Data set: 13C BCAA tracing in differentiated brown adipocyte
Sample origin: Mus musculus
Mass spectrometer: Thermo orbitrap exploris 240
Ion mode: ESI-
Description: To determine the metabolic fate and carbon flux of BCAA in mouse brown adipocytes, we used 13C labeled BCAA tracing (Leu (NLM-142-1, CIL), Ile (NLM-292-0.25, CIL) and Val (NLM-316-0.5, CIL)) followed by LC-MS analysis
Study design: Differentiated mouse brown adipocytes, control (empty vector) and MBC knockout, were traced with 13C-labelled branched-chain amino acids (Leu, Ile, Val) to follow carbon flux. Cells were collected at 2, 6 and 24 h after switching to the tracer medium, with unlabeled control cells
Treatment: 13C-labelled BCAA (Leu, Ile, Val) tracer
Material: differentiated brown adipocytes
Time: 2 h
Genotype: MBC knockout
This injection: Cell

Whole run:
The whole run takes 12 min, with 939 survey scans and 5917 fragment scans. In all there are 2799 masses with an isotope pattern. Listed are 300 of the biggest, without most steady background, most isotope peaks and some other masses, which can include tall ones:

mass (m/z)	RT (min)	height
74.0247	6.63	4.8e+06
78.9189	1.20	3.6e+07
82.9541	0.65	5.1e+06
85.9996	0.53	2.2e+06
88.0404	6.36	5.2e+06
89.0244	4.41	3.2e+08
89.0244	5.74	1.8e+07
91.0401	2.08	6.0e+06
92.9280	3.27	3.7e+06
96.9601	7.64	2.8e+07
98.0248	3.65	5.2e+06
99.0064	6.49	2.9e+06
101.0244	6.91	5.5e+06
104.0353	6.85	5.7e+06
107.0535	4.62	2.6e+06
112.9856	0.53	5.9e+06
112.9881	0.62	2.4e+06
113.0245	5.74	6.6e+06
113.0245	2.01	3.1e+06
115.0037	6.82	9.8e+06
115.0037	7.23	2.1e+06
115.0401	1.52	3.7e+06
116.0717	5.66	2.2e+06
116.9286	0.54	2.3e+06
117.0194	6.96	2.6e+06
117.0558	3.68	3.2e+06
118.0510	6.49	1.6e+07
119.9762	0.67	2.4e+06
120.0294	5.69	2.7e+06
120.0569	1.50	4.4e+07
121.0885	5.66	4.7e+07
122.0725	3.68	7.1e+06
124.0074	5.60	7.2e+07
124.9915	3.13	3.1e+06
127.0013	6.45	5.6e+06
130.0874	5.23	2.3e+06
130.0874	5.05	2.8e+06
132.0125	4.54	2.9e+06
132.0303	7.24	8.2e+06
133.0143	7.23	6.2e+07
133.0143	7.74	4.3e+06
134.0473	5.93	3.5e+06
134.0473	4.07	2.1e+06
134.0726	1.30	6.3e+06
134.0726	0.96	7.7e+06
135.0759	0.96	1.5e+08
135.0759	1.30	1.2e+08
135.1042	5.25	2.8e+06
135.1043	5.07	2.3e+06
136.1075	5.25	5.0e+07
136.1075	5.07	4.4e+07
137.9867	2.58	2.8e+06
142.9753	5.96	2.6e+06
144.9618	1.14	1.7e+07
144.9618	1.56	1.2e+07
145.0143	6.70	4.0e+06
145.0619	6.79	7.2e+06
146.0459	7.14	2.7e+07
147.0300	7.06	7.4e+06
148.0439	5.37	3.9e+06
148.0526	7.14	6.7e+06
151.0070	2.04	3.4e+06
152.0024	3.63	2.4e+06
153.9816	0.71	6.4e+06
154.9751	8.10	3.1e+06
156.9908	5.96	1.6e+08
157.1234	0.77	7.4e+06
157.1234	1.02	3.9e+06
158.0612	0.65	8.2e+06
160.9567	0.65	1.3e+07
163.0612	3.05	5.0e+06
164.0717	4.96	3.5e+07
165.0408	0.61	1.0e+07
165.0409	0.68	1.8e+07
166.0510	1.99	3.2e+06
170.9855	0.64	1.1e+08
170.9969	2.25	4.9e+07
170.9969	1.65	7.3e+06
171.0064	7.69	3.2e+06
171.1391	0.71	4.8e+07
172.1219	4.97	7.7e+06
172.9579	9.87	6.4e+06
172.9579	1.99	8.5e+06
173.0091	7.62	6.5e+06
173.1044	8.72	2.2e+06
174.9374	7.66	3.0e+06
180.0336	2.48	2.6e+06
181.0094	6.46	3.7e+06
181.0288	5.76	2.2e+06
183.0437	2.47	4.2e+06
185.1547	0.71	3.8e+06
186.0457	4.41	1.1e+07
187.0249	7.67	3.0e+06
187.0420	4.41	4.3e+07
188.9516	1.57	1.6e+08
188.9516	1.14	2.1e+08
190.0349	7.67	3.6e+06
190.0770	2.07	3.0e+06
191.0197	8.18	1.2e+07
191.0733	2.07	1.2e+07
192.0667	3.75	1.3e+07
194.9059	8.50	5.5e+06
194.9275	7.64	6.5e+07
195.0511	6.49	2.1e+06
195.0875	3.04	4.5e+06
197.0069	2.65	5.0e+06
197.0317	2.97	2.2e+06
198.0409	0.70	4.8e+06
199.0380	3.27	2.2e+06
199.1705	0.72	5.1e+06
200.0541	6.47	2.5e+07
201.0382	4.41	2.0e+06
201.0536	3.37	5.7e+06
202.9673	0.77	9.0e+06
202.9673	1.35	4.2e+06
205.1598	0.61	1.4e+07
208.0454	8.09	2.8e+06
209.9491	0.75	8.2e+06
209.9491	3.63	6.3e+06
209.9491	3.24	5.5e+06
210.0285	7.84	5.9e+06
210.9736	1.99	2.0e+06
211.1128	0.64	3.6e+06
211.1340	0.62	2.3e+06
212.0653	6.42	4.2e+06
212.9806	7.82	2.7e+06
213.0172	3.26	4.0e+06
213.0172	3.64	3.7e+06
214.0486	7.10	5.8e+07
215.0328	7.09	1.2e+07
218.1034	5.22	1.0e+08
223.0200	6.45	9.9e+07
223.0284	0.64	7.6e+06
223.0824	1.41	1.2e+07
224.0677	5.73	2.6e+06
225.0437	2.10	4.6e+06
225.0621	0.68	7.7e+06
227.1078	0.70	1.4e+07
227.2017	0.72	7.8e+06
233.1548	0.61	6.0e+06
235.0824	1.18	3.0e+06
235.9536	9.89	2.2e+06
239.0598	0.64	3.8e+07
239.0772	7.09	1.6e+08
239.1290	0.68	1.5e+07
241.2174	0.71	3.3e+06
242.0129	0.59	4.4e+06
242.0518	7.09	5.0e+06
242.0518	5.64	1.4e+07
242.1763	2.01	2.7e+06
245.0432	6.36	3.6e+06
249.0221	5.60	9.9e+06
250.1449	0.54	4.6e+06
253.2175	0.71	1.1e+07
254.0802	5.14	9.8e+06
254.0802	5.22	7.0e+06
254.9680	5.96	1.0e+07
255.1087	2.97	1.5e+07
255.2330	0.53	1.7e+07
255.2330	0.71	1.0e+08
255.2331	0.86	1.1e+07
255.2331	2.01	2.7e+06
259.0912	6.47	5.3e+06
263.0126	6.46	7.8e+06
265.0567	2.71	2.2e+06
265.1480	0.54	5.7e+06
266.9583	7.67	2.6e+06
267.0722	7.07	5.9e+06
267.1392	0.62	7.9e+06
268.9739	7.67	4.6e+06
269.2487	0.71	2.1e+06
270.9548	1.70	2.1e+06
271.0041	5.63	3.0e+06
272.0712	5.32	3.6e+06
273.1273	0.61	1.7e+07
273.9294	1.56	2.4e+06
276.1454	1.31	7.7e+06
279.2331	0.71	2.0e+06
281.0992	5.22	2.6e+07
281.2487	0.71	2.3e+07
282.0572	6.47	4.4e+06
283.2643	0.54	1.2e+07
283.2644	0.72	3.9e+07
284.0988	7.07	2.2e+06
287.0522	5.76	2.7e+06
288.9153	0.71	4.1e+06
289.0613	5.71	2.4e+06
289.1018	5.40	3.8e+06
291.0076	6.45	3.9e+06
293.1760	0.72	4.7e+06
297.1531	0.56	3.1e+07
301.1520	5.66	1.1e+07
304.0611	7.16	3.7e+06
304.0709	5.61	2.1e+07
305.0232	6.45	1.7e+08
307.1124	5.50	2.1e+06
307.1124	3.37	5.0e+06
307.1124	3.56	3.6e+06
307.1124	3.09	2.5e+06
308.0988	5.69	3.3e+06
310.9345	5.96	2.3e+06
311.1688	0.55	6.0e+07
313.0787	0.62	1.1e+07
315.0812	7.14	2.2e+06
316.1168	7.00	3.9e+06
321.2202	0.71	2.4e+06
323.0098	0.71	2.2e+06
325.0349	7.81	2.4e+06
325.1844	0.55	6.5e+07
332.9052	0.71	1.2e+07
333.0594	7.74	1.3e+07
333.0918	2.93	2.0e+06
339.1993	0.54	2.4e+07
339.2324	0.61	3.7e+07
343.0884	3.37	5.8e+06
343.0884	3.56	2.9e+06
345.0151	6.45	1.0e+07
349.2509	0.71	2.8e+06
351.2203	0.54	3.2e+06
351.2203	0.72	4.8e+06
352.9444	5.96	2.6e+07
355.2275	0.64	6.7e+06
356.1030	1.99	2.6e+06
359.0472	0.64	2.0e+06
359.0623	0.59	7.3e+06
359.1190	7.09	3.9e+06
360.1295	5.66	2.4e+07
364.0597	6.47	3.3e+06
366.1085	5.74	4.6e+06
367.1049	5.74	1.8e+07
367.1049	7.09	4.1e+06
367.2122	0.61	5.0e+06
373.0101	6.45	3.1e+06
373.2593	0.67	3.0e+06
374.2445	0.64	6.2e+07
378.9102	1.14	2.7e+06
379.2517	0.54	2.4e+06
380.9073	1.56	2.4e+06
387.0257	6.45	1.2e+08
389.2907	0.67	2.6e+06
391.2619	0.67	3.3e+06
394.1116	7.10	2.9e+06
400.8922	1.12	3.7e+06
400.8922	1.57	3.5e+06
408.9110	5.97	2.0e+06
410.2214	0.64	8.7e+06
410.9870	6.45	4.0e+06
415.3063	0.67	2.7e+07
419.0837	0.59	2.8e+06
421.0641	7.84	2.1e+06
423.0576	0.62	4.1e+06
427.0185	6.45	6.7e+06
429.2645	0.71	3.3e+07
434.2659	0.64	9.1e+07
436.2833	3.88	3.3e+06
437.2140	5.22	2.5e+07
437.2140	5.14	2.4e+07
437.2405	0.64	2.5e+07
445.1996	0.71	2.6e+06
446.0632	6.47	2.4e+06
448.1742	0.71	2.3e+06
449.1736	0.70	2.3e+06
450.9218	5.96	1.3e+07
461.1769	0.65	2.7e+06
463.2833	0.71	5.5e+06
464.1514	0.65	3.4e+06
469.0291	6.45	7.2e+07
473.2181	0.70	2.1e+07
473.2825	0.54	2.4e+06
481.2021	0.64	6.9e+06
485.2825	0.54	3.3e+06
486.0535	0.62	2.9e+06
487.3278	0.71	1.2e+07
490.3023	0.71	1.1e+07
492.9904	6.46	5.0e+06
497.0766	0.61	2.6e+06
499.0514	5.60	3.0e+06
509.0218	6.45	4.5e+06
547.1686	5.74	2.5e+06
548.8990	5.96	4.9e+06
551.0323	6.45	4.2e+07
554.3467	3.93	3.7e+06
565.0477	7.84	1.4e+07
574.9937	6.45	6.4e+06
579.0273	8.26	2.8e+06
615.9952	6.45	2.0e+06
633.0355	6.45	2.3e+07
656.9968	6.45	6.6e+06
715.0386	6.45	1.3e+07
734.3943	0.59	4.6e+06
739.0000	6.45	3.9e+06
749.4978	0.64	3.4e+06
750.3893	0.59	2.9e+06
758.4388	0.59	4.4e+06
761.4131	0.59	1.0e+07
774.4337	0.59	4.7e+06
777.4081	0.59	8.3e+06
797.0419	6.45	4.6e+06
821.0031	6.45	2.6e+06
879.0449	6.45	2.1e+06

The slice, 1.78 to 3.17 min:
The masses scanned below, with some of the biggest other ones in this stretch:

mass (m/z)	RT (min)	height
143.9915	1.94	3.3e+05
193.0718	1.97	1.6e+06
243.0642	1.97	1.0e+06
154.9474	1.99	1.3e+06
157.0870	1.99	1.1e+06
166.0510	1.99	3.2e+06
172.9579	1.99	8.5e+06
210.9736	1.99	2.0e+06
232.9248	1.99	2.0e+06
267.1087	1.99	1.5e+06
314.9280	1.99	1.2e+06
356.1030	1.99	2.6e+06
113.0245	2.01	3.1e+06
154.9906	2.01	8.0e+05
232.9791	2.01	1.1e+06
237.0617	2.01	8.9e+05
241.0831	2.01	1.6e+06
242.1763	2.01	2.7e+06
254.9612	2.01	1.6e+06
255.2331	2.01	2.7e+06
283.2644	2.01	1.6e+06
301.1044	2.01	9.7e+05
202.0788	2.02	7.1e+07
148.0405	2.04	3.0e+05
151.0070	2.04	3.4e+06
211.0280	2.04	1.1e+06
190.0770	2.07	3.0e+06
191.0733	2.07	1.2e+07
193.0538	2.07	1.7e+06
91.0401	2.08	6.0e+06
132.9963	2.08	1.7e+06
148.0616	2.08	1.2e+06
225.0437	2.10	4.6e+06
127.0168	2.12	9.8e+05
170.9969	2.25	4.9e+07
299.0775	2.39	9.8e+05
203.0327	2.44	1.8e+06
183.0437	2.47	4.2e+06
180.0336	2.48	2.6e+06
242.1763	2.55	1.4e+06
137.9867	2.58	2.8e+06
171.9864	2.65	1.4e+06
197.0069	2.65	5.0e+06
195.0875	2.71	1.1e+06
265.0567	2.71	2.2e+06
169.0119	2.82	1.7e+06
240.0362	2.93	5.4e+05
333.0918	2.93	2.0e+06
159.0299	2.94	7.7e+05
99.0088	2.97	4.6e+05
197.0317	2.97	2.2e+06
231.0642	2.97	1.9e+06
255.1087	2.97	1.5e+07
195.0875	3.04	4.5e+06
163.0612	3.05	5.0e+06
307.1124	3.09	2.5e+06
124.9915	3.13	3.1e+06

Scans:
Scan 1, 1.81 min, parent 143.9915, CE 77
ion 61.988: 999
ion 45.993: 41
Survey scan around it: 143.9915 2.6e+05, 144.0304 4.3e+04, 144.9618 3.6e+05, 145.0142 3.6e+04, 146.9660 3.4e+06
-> Probably not a sample metabolite as such: salt cluster ion, C2H3NO5Na-. A better scan would help confirm this.

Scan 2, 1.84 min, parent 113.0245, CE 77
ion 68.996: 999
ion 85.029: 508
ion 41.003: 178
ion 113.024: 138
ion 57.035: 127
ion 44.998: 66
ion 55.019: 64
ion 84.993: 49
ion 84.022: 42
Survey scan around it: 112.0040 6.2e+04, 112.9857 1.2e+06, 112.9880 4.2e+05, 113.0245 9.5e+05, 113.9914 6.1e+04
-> Likely formula C5H6O3 ([M-H]-, ion C5H5O3-). Much of the strong signal is not assigned to this ion. The spectrum may be mixed.

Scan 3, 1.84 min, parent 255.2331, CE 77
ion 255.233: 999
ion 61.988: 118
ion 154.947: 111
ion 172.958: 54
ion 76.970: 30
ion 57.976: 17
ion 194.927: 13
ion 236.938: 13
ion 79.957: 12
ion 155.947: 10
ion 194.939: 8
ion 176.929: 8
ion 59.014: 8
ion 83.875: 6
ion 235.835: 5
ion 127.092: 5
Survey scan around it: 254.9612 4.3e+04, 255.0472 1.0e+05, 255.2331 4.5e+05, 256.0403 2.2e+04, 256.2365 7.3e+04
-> Ion formula C16H31O2-; adduct and structure open.

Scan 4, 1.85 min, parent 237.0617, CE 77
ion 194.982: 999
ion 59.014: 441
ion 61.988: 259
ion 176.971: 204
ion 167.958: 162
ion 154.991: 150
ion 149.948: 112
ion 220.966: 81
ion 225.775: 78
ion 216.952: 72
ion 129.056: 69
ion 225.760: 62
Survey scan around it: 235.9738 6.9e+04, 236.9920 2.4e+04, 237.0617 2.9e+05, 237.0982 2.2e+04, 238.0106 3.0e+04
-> Fragments with one fitting formula: 129.056 C6H9O3-, 59.014 C2H3O2-.

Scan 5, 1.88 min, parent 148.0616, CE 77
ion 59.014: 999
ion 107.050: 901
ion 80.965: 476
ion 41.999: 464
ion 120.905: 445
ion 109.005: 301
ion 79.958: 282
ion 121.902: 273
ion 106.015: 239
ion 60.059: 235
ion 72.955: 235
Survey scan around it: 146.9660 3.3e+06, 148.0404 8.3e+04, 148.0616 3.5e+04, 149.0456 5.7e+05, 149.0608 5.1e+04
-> Best ion formula, uncertain: C5H10NO4-. Much of the strong signal is not assigned to this ion. The spectrum may be mixed.

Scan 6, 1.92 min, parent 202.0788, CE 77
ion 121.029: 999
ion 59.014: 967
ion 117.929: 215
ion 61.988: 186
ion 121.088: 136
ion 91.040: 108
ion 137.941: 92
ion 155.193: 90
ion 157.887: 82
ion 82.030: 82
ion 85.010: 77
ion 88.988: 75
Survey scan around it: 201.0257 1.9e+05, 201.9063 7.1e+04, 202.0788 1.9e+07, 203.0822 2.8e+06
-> Unknown.

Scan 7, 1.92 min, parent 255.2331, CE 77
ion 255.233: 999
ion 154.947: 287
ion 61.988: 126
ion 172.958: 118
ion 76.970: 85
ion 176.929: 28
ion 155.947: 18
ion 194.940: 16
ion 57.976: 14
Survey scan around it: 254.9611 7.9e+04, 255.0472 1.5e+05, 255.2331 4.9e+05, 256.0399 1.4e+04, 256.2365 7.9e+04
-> Ion formula C16H31O2-; adduct and structure open.

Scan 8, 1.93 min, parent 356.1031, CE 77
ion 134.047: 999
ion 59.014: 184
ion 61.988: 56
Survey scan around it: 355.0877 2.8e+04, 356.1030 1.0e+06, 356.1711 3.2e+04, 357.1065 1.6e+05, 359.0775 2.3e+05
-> [M+CH3COO]- of C11H15N5O3S, probably 5'-methylthioadenosine, CSCC1OC(n2cnc3c(N)ncnc32)C(O)C1O.
Assigned peaks:
  59.014 = C2H3O2-
  134.047 = C5H4N5- deprotonated adenine
Possible structures for C11H15N5O3S [M+CH3COO]- (probability):
  5'-methylthioadenosine, CSCC1OC(n2cnc3c(N)ncnc32)C(O)C1O, p=81%
  none of these, p=19%

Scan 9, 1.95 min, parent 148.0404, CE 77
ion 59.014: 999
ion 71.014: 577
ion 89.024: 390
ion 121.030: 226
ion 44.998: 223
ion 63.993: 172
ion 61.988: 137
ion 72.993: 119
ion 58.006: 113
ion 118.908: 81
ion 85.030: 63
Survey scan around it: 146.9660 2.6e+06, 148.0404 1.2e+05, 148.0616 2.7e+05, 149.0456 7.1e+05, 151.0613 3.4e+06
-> Unassigned. The spectrum may be mixed.

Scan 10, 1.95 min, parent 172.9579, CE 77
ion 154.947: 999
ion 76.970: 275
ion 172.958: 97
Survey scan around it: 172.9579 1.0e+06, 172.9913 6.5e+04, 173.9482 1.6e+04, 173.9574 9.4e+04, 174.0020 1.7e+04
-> Likely inorganic or metal-containing ion.

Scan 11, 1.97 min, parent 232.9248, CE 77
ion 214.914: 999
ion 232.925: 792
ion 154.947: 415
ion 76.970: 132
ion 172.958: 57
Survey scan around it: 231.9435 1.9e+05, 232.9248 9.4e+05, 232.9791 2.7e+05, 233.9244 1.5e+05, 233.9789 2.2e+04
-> Likely inorganic or metal-containing ion.

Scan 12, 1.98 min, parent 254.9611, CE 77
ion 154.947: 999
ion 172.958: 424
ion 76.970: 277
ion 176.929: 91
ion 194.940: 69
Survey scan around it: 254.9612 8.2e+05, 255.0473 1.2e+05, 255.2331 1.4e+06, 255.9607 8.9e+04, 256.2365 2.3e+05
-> Likely inorganic or metal-containing ion. The spectrum may be mixed.

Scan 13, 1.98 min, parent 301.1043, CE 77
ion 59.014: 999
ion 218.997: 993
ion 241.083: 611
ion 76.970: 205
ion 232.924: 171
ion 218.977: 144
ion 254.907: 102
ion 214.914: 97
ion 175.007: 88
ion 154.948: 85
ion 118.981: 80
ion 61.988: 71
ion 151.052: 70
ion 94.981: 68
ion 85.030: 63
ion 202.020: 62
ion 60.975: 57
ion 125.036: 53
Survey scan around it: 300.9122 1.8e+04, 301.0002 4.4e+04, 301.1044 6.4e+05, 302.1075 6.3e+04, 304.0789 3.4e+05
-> Ion formula C12H17N2O7-; adduct and structure open. Much of the strong signal is not assigned to this ion.

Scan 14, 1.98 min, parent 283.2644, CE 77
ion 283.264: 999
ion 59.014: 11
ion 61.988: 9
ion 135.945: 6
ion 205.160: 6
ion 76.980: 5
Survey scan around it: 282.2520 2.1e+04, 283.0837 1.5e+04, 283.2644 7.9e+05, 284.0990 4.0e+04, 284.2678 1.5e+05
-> Ion formula C18H35O2-; adduct and structure open.

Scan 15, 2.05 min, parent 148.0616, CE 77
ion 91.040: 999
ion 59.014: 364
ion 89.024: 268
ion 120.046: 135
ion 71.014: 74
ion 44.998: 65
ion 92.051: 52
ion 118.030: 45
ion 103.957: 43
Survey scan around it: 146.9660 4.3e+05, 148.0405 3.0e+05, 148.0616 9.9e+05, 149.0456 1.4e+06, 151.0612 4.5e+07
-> Likely formula C5H11NO4 ([M-H]-, ion C5H10NO4-).
Assigned peaks:
  44.998 = CHO2-
  59.014 = C2H3O2-
  71.014 = C3H3O2-
  89.024 = C3H5O3-
  91.040 = C3H7O3-
Possible structures for C5H11NO4 [M-H]- (probability):
  N-(2,3-dihydroxypropoxymethyl)formamide, O=CNCOCC(O)CO, p=17%
  2,3-dihydroxypropyl N-methylcarbamate, CNC(=O)OCC(O)CO, p=6%
  1,3-dihydroxypropan-2-yl N-methylcarbamate, CNC(=O)OC(CO)CO, p=6%
  none of these, p=71%

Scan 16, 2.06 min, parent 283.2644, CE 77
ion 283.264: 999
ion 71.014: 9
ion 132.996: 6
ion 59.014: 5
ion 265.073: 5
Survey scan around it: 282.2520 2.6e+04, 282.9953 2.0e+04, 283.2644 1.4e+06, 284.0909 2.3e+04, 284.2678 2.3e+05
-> Likely formula C18H36O2 ([M-H]-, ion C18H35O2-).
Assigned peaks:
  59.014 = C2H3O2-
  71.014 = C3H3O2-
  283.264 = C18H35O2- (precursor)

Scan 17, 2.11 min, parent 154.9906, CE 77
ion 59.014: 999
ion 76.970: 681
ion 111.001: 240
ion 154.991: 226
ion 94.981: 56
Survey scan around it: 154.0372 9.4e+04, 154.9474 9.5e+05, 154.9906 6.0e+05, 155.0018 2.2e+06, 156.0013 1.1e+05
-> Likely formula C7H5ClO2 ([M-H]-, ion C7H4ClO2-). The spectrum may be mixed.

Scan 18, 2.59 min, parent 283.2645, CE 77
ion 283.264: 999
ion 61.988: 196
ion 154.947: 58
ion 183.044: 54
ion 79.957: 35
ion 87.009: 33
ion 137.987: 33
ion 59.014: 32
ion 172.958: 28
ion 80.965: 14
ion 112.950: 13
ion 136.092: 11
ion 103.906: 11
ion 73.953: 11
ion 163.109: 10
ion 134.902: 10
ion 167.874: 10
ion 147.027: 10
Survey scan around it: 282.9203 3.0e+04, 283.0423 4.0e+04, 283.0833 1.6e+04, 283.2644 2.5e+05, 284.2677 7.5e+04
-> Ion formula C18H35O2-; adduct and structure open.

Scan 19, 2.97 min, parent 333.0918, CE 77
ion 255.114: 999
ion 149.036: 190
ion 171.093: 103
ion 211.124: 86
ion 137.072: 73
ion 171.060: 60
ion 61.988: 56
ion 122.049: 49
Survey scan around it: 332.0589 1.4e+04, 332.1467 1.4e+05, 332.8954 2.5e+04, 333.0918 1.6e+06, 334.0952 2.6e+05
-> Ion formula C16H17N2O4S-; adduct and structure open.
Assigned peaks:
  137.072 = C7H9N2O-
  149.036 = C7H5N2O2-
  171.060 = C7H11N2OS-
  171.093 = C11H11N2-
  211.124 = C14H15N2-
  255.114 = C15H15N2O2-

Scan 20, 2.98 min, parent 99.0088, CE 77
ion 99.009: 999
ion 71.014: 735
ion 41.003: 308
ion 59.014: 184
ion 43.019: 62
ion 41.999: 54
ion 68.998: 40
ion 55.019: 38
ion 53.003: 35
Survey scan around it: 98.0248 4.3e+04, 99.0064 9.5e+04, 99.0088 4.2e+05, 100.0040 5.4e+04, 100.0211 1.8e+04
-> Ion formula C4H3O3-; adduct and structure open.
Assigned peaks:
  41.003 = C2HO-
  43.019 = C2H3O-
  53.003 = C3HO-
  55.019 = C3H3O-
  68.998 = C3HO2-
  71.014 = C3H3O2-
  99.009 = C4H3O3- (precursor)

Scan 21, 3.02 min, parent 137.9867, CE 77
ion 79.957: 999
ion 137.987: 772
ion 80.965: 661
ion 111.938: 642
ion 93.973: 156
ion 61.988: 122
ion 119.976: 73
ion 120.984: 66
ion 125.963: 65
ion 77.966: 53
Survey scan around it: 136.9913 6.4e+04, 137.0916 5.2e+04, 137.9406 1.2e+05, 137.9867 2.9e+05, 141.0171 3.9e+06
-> Ion formula C2H4NO4S-; adduct and structure open. Class: Organic sulfonic acids and derivatives.
Assigned peaks:
  80.965 = HO3S-
  119.976 = C2H2NO3S-
  137.987 = C2H4NO4S- (precursor)

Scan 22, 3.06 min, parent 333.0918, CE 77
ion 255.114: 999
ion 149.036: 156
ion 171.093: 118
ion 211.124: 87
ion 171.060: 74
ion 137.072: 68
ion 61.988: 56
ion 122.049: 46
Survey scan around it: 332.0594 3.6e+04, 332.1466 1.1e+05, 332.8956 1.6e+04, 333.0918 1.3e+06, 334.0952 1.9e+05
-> Ion formula C16H17N2O4S-; adduct and structure open.
Assigned peaks:
  137.072 = C7H9N2O-
  149.036 = C7H5N2O2-
  171.060 = C7H11N2OS-
  171.093 = C11H11N2-
  211.124 = C14H15N2-
  255.114 = C15H15N2O2-

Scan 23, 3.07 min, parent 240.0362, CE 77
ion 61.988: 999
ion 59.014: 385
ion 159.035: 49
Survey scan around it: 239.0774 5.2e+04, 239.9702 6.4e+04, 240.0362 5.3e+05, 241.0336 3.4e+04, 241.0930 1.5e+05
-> Best ion formula, uncertain: C6H10NO9-.
Assigned peaks:
  59.014 = C2H3O2-

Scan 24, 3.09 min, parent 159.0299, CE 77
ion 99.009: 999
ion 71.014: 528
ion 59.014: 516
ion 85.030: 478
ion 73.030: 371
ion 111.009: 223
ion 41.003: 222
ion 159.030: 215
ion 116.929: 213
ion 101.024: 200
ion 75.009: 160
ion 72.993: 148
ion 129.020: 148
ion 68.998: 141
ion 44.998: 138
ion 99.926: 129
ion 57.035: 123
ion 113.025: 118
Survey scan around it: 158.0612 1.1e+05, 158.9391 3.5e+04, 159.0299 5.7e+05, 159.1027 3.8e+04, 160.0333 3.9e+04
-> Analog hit: 2,3,4,5-tetrahydroxy-6-oxohexanoic acid | O=CC(O)C(O)C(O)C(O)C(=O)O | [M-H]- | delta -34.0055 | -H2O2. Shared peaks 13, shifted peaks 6. Ion C6H7O5-, neutral C6H8O5. The scaffold is a hypothesis.
Assigned peaks:
  41.003 = C2HO-
  44.998 = CHO2-
  57.035 = C3H5O-
  59.014 = C2H3O2-
  68.998 = C3HO2-
  71.014 = C3H3O2-
  72.993 = C2HO3-
  73.030 = C3H5O2-
  75.009 = C2H3O3-
  85.030 = C4H5O2-
  99.009 = C4H3O3-
  101.024 = C4H5O3-
  113.025 = C5H5O3-
  129.020 = C5H5O4-
  159.030 = C6H7O5- (precursor)

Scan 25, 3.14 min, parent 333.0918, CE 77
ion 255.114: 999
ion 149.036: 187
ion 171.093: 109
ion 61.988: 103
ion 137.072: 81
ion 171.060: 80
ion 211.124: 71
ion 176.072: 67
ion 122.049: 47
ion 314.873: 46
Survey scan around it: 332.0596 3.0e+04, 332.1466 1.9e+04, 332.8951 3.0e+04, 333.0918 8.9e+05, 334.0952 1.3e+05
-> Ion formula C16H17N2O4S-; adduct and structure open.
Assigned peaks:
  137.072 = C7H9N2O-
  149.036 = C7H5N2O2-
  171.060 = C7H11N2OS-
  171.093 = C11H11N2-
  176.072 = C10H10NO2-
  211.124 = C14H15N2-
  255.114 = C15H15N2O2-

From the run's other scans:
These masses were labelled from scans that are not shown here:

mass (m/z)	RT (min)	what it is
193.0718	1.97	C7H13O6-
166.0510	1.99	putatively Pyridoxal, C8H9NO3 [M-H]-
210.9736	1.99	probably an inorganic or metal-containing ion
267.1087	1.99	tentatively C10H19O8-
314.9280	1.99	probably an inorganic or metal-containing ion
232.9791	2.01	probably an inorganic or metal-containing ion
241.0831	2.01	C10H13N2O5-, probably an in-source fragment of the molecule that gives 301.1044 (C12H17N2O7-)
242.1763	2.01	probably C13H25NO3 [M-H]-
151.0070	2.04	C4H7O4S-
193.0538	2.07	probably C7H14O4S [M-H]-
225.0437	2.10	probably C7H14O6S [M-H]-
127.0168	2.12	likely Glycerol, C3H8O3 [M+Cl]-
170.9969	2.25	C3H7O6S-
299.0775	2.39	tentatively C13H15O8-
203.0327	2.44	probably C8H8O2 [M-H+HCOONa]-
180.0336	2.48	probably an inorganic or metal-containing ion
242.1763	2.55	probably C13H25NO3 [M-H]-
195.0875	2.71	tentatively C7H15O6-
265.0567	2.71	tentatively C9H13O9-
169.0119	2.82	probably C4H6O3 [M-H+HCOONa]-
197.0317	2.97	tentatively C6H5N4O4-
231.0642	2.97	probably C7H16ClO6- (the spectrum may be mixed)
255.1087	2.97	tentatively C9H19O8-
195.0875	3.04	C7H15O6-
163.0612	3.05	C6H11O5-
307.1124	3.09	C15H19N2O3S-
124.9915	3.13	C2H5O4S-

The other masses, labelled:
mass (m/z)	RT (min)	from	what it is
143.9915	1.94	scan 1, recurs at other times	probably a salt cluster ion (perhaps background, or a peak's tail)
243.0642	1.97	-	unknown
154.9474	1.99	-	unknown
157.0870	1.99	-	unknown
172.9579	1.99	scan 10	probably an inorganic or metal-containing ion
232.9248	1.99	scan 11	probably an inorganic or metal-containing ion
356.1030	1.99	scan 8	likely 5'-methylthioadenosine, C11H15N5O3S [M+CH3COO]-
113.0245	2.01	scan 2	probably C5H6O3 [M-H]- (the spectrum may be mixed)
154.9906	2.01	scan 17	probably C7H5ClO2 [M-H]- (the spectrum may be mixed)
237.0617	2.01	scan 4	unknown
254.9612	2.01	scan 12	probably an inorganic or metal-containing ion
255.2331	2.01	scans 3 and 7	probably C16H31O2-
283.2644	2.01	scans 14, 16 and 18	probably C18H36O2 [M-H]-
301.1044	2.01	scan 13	probably C12H17N2O7- (the spectrum may be mixed)
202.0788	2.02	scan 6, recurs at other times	unknown (perhaps background, or a peak's tail)
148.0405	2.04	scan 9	unknown
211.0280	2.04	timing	probably [M+CH3COO]- of the molecule that gives 151.0070 (C4H8O4S)
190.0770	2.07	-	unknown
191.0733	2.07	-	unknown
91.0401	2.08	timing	probably [M-H]- of the molecule that gives 127.0168 (likely Glycerol)
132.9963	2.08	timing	probably [M-H-H2O]- of the molecule that gives 151.0070 (C4H8O4S)
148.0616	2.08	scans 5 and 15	probably C5H11NO4 [M-H]-
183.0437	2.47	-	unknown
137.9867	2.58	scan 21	C2H4NO4S-
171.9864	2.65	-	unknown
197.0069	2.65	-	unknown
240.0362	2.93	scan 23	tentatively C6H10NO9-
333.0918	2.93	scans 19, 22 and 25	C16H17N2O4S-
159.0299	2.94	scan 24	probably C6H8O5 [M-H]-
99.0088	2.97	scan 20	C4H3O3-

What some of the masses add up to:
- At 2.04 min, 3 masses probably come from one molecule, C4H8O4S: 151.0070 [M-H]-, 211.0280 [M+CH3COO]- and 132.9963 [M-H-H2O]-.
- At 2.12 min, 2 masses probably come from one molecule, likely Glycerol (C3H8O3): 127.0168 [M+Cl]- and 91.0401 [M-H]-.